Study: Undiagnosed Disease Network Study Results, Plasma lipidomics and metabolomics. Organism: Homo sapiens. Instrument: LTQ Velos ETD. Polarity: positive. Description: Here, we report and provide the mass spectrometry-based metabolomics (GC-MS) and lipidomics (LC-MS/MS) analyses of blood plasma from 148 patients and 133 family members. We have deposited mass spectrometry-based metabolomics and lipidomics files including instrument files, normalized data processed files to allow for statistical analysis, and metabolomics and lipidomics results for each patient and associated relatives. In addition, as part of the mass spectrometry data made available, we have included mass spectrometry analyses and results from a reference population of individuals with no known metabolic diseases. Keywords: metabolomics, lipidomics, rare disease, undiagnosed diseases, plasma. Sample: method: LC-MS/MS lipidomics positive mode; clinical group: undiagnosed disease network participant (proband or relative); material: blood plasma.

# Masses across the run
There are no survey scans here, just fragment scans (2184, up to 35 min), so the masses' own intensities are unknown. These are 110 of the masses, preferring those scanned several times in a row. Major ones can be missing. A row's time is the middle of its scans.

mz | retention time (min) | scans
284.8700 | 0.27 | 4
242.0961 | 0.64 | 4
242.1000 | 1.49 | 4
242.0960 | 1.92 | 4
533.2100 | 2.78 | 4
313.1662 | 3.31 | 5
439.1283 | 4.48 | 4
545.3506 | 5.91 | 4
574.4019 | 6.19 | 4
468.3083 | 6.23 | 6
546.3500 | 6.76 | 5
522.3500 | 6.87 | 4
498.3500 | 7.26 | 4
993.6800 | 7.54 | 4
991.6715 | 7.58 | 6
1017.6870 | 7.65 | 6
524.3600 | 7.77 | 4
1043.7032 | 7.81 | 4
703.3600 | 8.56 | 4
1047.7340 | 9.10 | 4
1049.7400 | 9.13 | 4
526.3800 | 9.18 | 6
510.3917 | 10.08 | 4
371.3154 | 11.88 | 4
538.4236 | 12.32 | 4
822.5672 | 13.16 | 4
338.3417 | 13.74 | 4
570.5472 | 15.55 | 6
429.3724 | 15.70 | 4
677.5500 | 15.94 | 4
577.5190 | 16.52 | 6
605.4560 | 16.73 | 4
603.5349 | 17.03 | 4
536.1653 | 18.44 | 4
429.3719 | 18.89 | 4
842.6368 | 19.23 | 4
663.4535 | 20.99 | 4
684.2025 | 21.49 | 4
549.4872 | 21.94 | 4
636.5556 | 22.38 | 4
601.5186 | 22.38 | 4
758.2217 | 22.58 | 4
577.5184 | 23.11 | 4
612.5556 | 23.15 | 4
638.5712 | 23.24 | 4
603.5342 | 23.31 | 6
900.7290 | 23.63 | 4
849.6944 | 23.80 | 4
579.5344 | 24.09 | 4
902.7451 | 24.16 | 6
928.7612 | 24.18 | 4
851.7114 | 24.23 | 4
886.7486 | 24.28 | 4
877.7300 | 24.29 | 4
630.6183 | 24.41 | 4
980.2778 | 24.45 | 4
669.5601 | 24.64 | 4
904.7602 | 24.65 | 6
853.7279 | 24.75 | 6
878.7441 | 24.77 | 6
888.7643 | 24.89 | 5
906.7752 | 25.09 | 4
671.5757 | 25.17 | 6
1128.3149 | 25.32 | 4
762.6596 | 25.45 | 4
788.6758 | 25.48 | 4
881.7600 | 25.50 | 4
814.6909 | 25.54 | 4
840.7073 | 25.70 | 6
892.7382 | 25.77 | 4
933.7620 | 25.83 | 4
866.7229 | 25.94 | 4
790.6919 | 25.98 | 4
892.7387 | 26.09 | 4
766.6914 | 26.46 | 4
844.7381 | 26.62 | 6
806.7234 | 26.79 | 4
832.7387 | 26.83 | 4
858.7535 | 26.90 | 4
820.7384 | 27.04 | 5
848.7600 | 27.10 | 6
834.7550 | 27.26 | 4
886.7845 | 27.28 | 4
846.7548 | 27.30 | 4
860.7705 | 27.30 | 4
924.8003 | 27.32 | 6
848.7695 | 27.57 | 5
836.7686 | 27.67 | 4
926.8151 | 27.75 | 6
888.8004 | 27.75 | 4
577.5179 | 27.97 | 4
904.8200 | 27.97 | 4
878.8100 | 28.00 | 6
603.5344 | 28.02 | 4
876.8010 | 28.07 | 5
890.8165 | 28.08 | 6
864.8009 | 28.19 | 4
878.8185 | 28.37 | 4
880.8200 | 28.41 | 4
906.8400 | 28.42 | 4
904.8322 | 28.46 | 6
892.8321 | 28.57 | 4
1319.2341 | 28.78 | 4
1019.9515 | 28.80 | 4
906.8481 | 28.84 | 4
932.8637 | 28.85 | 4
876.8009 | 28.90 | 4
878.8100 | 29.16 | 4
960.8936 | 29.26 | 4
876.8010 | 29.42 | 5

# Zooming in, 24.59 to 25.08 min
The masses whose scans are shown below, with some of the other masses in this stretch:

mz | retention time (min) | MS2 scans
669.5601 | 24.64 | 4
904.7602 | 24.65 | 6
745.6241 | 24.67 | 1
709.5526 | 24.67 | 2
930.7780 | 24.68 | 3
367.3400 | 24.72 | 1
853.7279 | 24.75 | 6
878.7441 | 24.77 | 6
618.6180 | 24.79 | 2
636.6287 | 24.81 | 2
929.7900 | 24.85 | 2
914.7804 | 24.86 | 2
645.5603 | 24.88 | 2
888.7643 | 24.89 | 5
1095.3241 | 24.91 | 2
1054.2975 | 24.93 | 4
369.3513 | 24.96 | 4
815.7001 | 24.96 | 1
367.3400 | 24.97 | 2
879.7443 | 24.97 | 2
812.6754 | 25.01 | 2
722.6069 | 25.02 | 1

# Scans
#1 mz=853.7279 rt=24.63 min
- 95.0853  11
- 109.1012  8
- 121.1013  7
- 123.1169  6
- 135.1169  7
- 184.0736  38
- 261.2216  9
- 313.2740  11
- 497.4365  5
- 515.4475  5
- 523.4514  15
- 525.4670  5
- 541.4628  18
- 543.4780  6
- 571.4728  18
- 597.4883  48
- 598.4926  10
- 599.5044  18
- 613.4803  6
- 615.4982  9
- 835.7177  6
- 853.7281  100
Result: Losses from the precursor: H2O to 835.7177. Fragments with one fitting formula: 135.1169 C10H15+, 123.1169 C9H15+, 121.1013 C9H13+, 109.1012 C8H13+, 95.0853 C7H11+.

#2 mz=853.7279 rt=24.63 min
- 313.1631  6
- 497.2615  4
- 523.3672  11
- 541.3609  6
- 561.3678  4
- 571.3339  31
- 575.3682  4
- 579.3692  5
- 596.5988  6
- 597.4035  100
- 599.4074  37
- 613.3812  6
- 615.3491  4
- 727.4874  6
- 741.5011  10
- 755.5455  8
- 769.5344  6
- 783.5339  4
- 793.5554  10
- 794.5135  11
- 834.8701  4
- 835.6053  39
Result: Tentative composition C55H97O6+. This scan alone may not settle the call. Some main peaks are unassigned, so the spectrum may be mixed.

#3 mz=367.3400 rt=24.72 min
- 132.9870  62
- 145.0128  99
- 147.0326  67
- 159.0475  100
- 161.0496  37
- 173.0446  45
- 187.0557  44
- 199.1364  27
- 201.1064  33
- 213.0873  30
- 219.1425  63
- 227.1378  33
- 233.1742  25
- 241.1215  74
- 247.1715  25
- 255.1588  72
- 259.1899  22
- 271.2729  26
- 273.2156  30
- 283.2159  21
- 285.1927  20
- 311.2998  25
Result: No annotation.

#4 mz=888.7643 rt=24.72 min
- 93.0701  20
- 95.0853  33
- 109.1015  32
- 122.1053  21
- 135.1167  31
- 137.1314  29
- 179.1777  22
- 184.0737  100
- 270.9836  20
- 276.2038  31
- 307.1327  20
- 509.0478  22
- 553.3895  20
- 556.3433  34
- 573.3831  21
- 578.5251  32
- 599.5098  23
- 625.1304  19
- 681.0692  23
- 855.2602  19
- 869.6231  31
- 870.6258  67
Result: Fragments with one fitting formula: 135.1167 C10H15+, 109.1015 C8H13+, 95.0853 C7H11+, 93.0701 C7H9+.

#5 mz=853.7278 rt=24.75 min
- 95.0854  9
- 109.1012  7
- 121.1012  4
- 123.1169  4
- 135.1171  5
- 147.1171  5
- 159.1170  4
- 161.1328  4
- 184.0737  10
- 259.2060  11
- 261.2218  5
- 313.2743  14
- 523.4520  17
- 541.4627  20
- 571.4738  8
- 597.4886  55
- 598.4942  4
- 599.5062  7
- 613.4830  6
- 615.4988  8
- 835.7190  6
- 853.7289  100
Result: Tentative composition C55H97O6+. Estimated probability 0.69.
Assigned peaks:
- 853.7289 = C55H97O6+ (precursor)
- 835.7190 = C55H95O5+ (loss of H2O)
- 615.4988 = C39H67O5+
- 613.4830 = C39H65O5+
- 597.4886 = C39H65O4+
- 571.4738 = C37H63O4+
- 541.4627 = C36H61O3+
- 523.4520 = C36H59O2+
- 313.2743 = C19H37O3+
- 261.2218 = C18H29O+
- 259.2060 = C18H27O+
- 161.1328 = C12H17+
- 159.1170 = C12H15+
- 147.1171 = C11H15+
- 135.1171 = C10H15+
- 123.1169 = C9H15+
- 121.1012 = C9H13+
- 109.1012 = C8H13+
- 95.0854 = C7H11+

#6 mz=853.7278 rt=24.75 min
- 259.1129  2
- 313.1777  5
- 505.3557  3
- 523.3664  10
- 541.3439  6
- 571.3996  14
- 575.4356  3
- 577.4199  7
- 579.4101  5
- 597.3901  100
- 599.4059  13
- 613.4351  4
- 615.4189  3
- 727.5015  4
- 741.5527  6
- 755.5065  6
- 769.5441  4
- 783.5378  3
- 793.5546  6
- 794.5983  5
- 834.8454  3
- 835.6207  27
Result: Tentative composition C55H97O6+. This scan alone may not settle the call. Some main peaks are unassigned, so the spectrum may be mixed.

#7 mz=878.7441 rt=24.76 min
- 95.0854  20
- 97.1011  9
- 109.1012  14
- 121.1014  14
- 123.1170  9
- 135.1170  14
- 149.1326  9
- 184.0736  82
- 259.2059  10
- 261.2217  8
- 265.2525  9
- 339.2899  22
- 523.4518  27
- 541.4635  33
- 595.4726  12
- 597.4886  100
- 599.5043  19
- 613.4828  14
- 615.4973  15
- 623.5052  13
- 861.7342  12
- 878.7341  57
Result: Fragments with one fitting formula: 149.1326 C11H17+, 135.1170 C10H15+, 123.1170 C9H15+, 121.1014 C9H13+, 109.1012 C8H13+, 97.1011 C7H13+, 95.0854 C7H11+.

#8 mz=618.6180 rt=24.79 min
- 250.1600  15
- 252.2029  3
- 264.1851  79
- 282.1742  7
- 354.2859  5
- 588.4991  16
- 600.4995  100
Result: Ion formula C41H80NO2+; adduct and structure open. This scan alone may not settle the call. Some main peaks are unassigned, so the spectrum may be mixed.

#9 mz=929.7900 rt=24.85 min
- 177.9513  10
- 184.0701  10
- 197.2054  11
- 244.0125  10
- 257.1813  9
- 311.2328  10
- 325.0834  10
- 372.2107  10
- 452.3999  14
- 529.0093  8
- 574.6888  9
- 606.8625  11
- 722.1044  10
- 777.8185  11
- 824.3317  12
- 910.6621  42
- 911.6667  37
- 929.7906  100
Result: Tentative composition C57H105N2O7+. Another ion of the same compound would help confirm this.

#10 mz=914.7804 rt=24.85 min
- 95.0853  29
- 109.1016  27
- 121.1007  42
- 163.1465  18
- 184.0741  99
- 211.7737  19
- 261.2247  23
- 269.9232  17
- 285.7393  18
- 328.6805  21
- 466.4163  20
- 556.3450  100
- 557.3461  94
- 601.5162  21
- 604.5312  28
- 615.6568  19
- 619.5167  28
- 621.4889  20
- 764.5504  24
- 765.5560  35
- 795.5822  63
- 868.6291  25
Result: Fragments with one fitting formula: 121.1007 C9H13+, 109.1016 C8H13+, 95.0853 C7H11+.

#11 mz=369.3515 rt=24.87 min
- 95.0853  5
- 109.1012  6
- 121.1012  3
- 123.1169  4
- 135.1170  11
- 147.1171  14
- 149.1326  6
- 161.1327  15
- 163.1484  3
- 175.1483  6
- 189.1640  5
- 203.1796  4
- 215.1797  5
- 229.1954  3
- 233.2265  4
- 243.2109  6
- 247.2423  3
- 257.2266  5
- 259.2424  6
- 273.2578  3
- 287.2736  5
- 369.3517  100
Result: Ion formula C27H45+; adduct and structure open. Estimated probability 1.00. Class: Steroids and steroid derivatives.
Assigned peaks:
- 369.3517 = C27H45+ (precursor)
- 287.2736 = C21H35+ (loss of C6H10)
- 273.2578 = C20H33+ (loss of C7H12)
- 259.2424 = C19H31+
- 257.2266 = C19H29+
- 247.2423 = C18H31+
- 243.2109 = C18H27+
- 233.2265 = C17H29+
- 229.1954 = C17H25+
- 215.1797 = C16H23+
- 203.1796 = C15H23+
- 189.1640 = C14H21+
- 175.1483 = C13H19+
- 163.1484 = C12H19+
- 161.1327 = C12H17+
- 149.1326 = C11H17+
- 147.1171 = C11H15+
- 135.1170 = C10H15+
- 123.1169 = C9H15+
- 121.1012 = C9H13+
- 109.1012 = C8H13+
- 95.0853 = C7H11+

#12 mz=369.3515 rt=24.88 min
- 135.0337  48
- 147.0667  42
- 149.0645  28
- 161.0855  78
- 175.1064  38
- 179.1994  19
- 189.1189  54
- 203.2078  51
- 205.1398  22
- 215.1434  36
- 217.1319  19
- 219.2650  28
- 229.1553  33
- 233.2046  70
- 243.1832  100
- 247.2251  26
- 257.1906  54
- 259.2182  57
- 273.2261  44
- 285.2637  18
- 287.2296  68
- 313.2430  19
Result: Ion formula C27H45+; adduct and structure open. This scan alone may not settle the call. Some main peaks are unassigned, so the spectrum may be mixed.

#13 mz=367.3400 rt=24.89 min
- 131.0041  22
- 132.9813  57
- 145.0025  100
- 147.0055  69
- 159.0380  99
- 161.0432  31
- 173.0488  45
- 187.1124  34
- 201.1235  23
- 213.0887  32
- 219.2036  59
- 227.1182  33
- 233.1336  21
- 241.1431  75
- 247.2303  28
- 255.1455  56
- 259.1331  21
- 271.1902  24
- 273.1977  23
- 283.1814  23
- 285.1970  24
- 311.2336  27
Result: No annotation.

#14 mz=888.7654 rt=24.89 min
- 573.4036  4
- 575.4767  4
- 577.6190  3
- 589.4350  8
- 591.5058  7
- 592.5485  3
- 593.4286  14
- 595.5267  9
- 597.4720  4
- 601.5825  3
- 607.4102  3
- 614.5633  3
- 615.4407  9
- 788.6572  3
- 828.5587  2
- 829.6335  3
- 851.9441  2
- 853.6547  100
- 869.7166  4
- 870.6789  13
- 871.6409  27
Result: Ion formula C55H102NO7+; adduct and structure open. This scan alone may not settle the call. Some main peaks are unassigned, so the spectrum may be mixed.

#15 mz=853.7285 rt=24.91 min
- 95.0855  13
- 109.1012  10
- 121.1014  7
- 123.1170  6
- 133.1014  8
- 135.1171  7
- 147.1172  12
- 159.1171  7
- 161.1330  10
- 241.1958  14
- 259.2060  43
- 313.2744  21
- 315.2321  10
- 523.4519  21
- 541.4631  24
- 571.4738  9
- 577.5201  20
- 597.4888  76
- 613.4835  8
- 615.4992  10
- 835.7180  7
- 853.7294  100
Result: Ion formula C55H97O6+; adduct and structure open. Estimated probability 0.95. Class: Glycerolipids.
Assigned peaks:
- 853.7294 = C55H97O6+ (precursor)
- 835.7180 = C55H95O5+ (loss of H2O)
- 615.4992 = C39H67O5+
- 613.4835 = C39H65O5+
- 597.4888 = C39H65O4+
- 577.5201 = C37H69O4+
- 571.4738 = C37H63O4+
- 541.4631 = C36H61O3+
- 523.4519 = C36H59O2+
- 315.2321 = C21H31O2+
- 313.2744 = C19H37O3+
- 259.2060 = C18H27O+
- 241.1958 = C18H25+
- 161.1330 = C12H17+
- 159.1171 = C12H15+
- 147.1172 = C11H15+
- 135.1171 = C10H15+
- 133.1014 = C10H13+
- 123.1170 = C9H15+
- 121.1014 = C9H13+
- 109.1012 = C8H13+
- 95.0855 = C7H11+

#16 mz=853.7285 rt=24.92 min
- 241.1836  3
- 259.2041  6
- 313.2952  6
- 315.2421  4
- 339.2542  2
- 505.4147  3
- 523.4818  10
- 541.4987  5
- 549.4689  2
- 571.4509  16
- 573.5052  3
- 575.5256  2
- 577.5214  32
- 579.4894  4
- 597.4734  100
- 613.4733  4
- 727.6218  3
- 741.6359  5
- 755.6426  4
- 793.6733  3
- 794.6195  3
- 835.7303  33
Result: Tentative composition C55H97O6+. Some main peaks are unassigned, so the spectrum may be mixed.

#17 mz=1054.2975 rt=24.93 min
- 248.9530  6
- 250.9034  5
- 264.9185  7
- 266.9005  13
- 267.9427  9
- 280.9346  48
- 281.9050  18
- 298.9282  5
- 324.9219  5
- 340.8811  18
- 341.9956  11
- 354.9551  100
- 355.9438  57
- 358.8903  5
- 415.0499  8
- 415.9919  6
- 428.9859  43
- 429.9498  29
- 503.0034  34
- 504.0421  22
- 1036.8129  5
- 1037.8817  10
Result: Reads as siloxane background ion. This scan alone may not settle the call. Estimated probability 0.93.

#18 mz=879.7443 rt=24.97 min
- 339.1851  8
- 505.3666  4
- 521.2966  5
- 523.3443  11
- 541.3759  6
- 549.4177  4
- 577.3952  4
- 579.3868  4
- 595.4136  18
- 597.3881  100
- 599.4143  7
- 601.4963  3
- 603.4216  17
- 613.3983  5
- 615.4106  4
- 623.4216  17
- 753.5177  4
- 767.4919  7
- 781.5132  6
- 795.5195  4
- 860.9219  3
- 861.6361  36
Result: Tentative composition C57H99O6+. This scan alone may not settle the call. Some main peaks are unassigned, so the spectrum may be mixed.

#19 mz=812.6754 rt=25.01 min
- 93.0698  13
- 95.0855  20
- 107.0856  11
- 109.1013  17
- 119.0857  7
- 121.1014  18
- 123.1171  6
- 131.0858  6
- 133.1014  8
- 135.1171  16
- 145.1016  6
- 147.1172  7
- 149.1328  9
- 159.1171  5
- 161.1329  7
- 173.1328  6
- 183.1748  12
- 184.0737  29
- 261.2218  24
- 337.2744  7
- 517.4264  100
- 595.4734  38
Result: [M+NH4]+ of TG 48:6, C51H86O6 (rule-based lipid annotation). Only the total of carbons and double bonds is known.
Assigned peaks:
- 595.4734 = C39H63O4+
- 517.4264 = C33H57O4+
- 337.2744 = C21H37O3+
- 261.2218 = C18H29O+
- 183.1748 = C12H23O+
- 173.1328 = C13H17+
- 161.1329 = C12H17+
- 159.1171 = C12H15+
- 149.1328 = C11H17+
- 147.1172 = C11H15+
- 145.1016 = C11H13+
- 135.1171 = C10H15+
- 133.1014 = C10H13+
- 131.0858 = C10H11+
- 123.1171 = C9H15+
- 121.1014 = C9H13+
- 119.0857 = C9H11+
- 109.1013 = C8H13+
- 107.0856 = C8H11+
- 95.0855 = C7H11+
- 93.0698 = C7H9+

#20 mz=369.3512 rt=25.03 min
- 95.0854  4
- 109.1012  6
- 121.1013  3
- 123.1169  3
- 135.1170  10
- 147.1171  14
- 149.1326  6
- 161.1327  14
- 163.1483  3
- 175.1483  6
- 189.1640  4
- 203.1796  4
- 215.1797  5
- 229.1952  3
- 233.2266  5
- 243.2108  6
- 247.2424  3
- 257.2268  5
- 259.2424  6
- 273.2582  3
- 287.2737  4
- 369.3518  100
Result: Ion formula C27H45+; adduct and structure open. Estimated probability 1.00. Class: Steroids and steroid derivatives.
Assigned peaks:
- 369.3518 = C27H45+ (precursor)
- 287.2737 = C21H35+ (loss of C6H10)
- 273.2582 = C20H33+ (loss of C7H12)
- 259.2424 = C19H31+
- 257.2268 = C19H29+
- 247.2424 = C18H31+
- 243.2108 = C18H27+
- 233.2266 = C17H29+
- 229.1952 = C17H25+
- 215.1797 = C16H23+
- 203.1796 = C15H23+
- 189.1640 = C14H21+
- 175.1483 = C13H19+
- 163.1483 = C12H19+
- 161.1327 = C12H17+
- 149.1326 = C11H17+
- 147.1171 = C11H15+
- 135.1170 = C10H15+
- 123.1169 = C9H15+
- 121.1013 = C9H13+
- 109.1012 = C8H13+
- 95.0854 = C7H11+

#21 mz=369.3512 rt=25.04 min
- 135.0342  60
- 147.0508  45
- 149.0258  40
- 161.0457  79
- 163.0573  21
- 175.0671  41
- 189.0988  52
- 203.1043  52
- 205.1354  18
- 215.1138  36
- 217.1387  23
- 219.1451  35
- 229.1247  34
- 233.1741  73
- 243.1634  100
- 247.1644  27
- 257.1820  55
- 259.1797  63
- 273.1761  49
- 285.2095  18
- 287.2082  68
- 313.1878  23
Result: Ion formula C27H45+; adduct and structure open. This scan alone may not settle the call. Some main peaks are unassigned, so the spectrum may be mixed.

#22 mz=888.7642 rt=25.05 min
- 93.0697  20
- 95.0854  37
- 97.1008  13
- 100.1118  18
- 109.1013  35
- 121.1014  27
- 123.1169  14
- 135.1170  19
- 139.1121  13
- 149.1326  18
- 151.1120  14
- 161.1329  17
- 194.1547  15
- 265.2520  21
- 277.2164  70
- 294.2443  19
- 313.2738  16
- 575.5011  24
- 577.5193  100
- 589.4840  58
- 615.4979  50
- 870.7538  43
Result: Ion formula C55H102NO7+; adduct and structure open. Estimated probability 1.00. Class: Glycerolipids.
Assigned peaks:
- 870.7538 = C55H100NO6+ (loss of H2O)
- 615.4979 = C39H67O5+
- 589.4840 = C37H65O5+
- 577.5193 = C37H69O4+
- 313.2738 = C19H37O3+
- 277.2164 = C18H29O2+
- 265.2520 = C18H33O+
- 194.1547 = C12H20NO+
- 161.1329 = C12H17+
- 151.1120 = C10H15O+
- 149.1326 = C11H17+
- 139.1121 = C9H15O+
- 135.1170 = C10H15+
- 123.1169 = C9H15+
- 121.1014 = C9H13+
- 109.1013 = C8H13+
- 97.1008 = C7H13+
- 95.0854 = C7H11+
- 93.0697 = C7H9+

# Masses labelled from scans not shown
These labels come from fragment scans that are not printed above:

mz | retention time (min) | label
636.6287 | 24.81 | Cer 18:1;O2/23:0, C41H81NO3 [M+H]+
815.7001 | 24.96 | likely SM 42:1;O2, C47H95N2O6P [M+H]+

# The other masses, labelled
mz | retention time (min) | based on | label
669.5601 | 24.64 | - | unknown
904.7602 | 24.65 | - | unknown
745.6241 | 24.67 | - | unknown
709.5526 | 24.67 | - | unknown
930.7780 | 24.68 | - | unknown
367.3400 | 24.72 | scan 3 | unknown
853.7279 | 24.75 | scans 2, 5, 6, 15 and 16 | tentatively C55H97O6+ (the spectrum may be mixed)
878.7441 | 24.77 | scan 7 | unknown
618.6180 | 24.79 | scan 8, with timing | probably [M+H-H2O]+ of the molecule that gives 636.6287 (Cer 18:1;O2/23:0)
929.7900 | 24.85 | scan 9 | tentatively C57H105N2O7+
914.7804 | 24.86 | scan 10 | unknown
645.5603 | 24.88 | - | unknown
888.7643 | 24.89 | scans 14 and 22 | probably C55H102NO7+ (the spectrum may be mixed)
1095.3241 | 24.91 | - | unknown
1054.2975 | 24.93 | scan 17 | probably a siloxane background ion
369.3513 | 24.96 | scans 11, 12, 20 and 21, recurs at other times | C27H45+ (perhaps background, or a peak's tail)
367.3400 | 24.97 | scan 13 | unknown
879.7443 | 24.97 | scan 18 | tentatively C57H99O6+ (the spectrum may be mixed)
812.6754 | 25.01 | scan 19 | TG 48:6, C51H86O6 [M+NH4]+
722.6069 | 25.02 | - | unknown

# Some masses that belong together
- At 24.81 min, 2 masses probably come from one molecule, Cer 18:1;O2/23:0 (C41H81NO3): 636.6287 [M+H]+ and 618.6180 [M+H-H2O]+.